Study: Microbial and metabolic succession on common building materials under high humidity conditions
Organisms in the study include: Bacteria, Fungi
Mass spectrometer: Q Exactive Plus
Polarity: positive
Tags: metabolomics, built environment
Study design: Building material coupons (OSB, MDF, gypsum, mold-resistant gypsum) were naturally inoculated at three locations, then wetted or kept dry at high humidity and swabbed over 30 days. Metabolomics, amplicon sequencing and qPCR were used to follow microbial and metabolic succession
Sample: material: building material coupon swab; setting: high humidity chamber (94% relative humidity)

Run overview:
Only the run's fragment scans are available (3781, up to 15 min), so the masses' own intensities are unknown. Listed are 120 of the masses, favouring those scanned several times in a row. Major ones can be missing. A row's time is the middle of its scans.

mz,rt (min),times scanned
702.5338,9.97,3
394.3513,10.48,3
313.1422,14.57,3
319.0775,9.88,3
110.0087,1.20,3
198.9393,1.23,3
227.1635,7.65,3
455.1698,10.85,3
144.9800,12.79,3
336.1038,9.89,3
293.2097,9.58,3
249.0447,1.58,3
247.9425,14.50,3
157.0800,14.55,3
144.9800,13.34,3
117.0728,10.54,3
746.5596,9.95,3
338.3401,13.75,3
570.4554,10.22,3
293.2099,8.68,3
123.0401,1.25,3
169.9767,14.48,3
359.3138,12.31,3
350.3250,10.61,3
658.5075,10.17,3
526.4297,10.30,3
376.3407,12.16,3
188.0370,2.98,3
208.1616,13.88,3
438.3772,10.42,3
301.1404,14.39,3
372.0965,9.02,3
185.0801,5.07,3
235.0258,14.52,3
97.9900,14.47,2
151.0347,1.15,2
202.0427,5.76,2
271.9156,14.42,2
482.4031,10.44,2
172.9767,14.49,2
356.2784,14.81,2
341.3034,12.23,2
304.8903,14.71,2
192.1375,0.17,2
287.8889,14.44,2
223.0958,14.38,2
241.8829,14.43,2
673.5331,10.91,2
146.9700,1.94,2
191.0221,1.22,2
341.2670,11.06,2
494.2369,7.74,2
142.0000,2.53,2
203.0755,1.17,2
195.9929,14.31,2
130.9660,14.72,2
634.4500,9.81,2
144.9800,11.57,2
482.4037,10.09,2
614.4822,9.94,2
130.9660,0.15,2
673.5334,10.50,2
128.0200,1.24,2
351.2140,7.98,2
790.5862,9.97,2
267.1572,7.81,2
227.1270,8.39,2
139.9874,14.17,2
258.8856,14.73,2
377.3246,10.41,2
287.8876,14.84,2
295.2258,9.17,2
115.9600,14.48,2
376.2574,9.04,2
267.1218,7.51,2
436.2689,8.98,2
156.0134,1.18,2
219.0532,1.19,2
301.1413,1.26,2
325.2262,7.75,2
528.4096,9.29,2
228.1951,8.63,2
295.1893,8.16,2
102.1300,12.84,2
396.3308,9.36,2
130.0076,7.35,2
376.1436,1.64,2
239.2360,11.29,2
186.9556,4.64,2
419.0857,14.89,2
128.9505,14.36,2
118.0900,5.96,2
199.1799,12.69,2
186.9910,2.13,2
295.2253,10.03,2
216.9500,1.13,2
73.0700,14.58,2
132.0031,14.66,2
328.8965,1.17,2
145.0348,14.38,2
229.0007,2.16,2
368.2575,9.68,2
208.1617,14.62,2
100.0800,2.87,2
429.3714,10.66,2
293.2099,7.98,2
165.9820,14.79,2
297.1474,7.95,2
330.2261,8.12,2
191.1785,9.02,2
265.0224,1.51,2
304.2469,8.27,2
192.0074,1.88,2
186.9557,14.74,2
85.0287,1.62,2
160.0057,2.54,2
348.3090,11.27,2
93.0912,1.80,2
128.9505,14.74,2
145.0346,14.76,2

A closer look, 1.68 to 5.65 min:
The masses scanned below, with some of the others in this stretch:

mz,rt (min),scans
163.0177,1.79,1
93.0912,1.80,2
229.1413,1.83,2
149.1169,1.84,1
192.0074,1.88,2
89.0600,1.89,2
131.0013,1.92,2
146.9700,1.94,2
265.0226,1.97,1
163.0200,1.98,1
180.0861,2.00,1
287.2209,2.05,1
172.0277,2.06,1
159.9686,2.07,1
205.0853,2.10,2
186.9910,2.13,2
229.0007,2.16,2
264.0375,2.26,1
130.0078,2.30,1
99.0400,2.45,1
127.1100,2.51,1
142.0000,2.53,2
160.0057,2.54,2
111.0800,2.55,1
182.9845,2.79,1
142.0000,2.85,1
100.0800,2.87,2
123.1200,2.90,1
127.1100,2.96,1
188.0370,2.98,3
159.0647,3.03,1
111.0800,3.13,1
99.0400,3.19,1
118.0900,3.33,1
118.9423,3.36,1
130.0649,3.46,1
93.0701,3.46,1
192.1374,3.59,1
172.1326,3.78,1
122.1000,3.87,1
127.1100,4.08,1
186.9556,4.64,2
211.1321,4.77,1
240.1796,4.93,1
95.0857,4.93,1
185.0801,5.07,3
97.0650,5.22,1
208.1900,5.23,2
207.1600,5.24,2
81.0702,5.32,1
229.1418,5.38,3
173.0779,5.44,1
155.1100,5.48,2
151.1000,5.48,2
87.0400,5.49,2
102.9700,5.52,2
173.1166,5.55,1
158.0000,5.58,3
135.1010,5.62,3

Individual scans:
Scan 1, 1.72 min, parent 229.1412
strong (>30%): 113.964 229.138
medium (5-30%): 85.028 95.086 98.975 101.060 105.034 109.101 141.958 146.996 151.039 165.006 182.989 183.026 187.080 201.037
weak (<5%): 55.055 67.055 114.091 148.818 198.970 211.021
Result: Not annotated.

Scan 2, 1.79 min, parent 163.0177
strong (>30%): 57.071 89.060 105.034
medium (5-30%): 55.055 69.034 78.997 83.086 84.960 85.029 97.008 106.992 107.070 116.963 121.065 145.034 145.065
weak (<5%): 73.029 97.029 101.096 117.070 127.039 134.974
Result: Fragments with one fitting formula: 85.029 C4H5O2+, 69.034 C4H5O+, 55.055 C4H7+.

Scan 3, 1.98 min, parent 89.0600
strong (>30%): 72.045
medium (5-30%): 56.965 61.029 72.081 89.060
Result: Ion formula C4H9O2+; adduct and structure open. A better scan would help confirm this. Much of the strong signal is not assigned to this ion.

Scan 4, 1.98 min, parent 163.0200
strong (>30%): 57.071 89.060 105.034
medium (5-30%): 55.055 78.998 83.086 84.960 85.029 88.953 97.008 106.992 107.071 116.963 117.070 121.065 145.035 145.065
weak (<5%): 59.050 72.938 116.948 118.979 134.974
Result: No confident match or formula.

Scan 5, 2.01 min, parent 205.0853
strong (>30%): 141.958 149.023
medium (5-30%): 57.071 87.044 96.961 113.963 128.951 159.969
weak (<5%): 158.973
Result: Likely Monobutyl phthalate, CCCCOC(=O)c1ccccc1C(=O)O (C12H14O4, [M+H-H2O]+). Class: Benzene and substituted derivatives.
Structure candidates for C12H14O4 [M+H-H2O]+, most likely first:
  Monobutyl phthalate, CCCCOC(=O)c1ccccc1C(=O)O (0.76)
  something else (0.24)
Peak formulas, by exact mass:
  57.071 = C4H9+
  87.044 = C4H7O2+
  149.023 = C8H5O3+ (C4H8 lost)

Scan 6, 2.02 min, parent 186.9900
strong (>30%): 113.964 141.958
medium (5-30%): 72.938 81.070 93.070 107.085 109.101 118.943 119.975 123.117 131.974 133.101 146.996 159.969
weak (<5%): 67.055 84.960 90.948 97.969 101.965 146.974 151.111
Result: Reads as inorganic or metal-containing ion.

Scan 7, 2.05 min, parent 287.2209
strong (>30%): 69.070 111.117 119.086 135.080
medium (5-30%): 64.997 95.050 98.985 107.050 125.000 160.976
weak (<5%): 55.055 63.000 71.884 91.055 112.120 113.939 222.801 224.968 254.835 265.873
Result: Likely 2,2,4-Trimethyl-1,3-pentadienol diisobutyrate, CC(C)C(=O)OCC(C)(C)C(OC(=O)C(C)C)C(C)C (C16H30O4, [M+H]+).
Structure candidates for C16H30O4 [M+H]+, most likely first:
  2,2,4-Trimethyl-1,3-pentadienol diisobutyrate, CC(C)C(=O)OCC(C)(C)C(OC(=O)C(C)C)C(C)C (0.80)
  something else (0.20)
Peak formulas, by exact mass:
  69.070 = C5H9+
  91.055 = C7H7+
  95.050 = C6H7O+
  107.050 = C7H7O+
  111.117 = C8H15+
  119.086 = C9H11+
  135.080 = C9H11O+

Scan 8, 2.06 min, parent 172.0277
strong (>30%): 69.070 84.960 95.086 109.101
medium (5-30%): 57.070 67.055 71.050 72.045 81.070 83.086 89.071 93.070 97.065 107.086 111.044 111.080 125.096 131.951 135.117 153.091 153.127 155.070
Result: Fragments with one fitting formula: 97.065 C6H9O+, 93.070 C7H9+, 67.055 C5H7+.

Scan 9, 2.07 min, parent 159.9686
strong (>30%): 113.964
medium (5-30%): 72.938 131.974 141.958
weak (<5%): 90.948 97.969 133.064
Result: Reads as inorganic or metal-containing ion.

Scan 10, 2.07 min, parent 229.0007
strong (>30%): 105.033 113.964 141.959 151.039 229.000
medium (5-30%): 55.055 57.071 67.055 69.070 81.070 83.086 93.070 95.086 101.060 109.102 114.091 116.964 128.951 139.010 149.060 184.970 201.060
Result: Unknown.

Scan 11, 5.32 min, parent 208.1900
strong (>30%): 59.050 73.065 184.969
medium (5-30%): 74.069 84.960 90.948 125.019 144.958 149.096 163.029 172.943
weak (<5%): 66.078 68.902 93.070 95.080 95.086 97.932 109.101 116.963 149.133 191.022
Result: Ion C10H26NO3+, likely [M+NH4]+ of C10H22O3; structure open. Class: Organooxygen compounds.
Peak formulas, by exact mass:
  59.050 = C3H7O+
  73.065 = C4H9O+
  93.070 = C7H9+
  95.086 = C7H11+
  109.101 = C8H13+

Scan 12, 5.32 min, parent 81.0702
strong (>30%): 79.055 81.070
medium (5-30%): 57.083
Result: Ion formula C6H9+; adduct and structure open. A better scan would help confirm this.

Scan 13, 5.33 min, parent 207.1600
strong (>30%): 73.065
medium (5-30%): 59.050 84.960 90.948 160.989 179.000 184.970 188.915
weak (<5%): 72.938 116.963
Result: Fragments with one fitting formula: 73.065 C4H9O+, 59.050 C3H7O+.

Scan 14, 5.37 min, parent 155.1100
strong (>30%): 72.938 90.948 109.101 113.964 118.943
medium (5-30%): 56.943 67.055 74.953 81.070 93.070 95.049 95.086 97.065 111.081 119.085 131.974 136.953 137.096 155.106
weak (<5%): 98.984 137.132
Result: Unknown.

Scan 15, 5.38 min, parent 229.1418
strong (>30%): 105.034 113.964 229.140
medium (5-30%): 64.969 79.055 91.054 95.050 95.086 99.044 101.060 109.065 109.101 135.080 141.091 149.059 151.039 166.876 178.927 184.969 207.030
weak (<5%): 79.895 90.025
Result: Fragments with one fitting formula: 109.101 C8H13+, 95.086 C7H11+.

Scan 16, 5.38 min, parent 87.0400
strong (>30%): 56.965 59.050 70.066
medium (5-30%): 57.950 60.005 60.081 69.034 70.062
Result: No confident match or formula.

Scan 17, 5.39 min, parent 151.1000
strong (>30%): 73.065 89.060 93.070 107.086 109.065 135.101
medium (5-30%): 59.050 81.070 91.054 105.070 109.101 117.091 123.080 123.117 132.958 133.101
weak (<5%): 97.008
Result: Fragments with one fitting formula: 109.101 C8H13+, 107.086 C8H11+, 105.070 C8H9+, 93.070 C7H9+, 91.054 C7H7+, 81.070 C6H9+.

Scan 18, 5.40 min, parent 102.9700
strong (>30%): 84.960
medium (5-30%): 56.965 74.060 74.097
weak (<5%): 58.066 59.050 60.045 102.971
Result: Reads as inorganic or metal-containing ion. A better scan would help confirm this.

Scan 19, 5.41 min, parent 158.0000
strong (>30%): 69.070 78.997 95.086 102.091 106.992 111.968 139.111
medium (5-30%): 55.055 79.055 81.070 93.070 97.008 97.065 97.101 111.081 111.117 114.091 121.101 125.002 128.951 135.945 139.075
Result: Unassigned.

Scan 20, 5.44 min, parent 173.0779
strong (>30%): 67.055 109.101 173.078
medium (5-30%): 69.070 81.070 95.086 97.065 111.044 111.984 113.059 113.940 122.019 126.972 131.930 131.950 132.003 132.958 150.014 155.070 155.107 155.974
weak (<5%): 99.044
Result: Ion formula C6H14NaO4+; adduct and structure open. Another ion of the same compound would help confirm this.

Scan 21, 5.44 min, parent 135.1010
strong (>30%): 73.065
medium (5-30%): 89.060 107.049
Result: Likely 2-(2-Ethoxyethoxy)ethanol, CCOCCOCCO (C6H14O3, [M+H]+). Class: Organooxygen compounds.
Structure candidates for C6H14O3 [M+H]+, most likely first:
  2-(2-Ethoxyethoxy)ethanol, CCOCCOCCO (0.80)
  something else (0.20)
Peak formulas, by exact mass:
  73.065 = C4H9O+ (C2H6O2 lost)
  89.060 = C4H9O2+ (C2H6O lost)

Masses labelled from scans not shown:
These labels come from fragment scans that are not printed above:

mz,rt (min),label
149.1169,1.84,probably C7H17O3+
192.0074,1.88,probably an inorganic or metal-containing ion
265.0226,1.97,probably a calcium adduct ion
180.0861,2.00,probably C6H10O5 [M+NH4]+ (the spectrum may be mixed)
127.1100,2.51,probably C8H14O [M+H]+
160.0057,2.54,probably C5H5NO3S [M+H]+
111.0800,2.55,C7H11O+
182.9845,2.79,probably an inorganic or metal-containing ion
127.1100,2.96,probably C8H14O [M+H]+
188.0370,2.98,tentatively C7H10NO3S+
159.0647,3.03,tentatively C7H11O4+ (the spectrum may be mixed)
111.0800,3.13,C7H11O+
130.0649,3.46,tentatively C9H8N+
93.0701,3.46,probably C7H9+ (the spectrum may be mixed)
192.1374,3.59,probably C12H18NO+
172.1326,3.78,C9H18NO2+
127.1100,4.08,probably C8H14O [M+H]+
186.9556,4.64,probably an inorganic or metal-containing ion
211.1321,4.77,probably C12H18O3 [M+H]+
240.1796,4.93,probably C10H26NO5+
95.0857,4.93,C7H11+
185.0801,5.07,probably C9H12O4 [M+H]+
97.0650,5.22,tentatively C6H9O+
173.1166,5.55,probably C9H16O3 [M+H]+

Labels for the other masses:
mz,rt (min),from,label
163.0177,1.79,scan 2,unassigned
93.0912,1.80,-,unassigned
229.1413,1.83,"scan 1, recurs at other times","unassigned (perhaps background, or a peak's tail)"
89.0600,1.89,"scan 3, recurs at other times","probably C4H9O2+ (the spectrum may be mixed) (perhaps background, or a peak's tail)"
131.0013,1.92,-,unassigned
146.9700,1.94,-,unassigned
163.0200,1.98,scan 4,unassigned
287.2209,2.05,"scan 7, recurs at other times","likely 2,2,4-Trimethyl-1,3-pentadienol diisobutyrate, C16H30O4 [M+H]+, usually a lab contaminant (perhaps background, or a peak's tail)"
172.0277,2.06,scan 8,unassigned
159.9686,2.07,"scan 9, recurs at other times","probably an inorganic or metal-containing ion (perhaps background, or a peak's tail)"
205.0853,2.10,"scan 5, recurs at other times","likely Monobutyl phthalate, C12H14O4 [M+H-H2O]+, usually a lab contaminant (perhaps background, or a peak's tail)"
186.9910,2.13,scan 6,probably an inorganic or metal-containing ion
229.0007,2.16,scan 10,unassigned
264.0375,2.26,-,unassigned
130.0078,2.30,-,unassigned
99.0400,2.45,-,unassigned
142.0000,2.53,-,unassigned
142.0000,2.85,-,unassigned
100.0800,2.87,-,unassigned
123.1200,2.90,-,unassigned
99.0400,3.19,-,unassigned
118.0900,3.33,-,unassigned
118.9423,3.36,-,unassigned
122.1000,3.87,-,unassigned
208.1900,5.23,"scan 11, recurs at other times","probably C10H22O3 [M+NH4]+ (perhaps background, or a peak's tail)"
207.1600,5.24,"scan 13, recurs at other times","unassigned (perhaps background, or a peak's tail)"
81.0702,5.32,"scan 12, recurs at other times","probably C6H9+ (perhaps background, or a peak's tail)"
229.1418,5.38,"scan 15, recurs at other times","unassigned (perhaps background, or a peak's tail)"
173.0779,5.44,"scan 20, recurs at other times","probably C6H14NaO4+ (perhaps background, or a peak's tail)"
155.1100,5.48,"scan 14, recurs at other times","unassigned (perhaps background, or a peak's tail)"
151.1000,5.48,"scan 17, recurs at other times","unassigned (perhaps background, or a peak's tail)"
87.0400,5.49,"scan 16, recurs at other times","unassigned (perhaps background, or a peak's tail)"
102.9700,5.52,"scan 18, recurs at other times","probably an inorganic or metal-containing ion (perhaps background, or a peak's tail)"
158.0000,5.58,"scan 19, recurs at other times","unassigned (perhaps background, or a peak's tail)"
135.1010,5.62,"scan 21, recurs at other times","likely 2-(2-Ethoxyethoxy)ethanol, C6H14O3 [M+H]+, usually a lab contaminant (perhaps background, or a peak's tail)"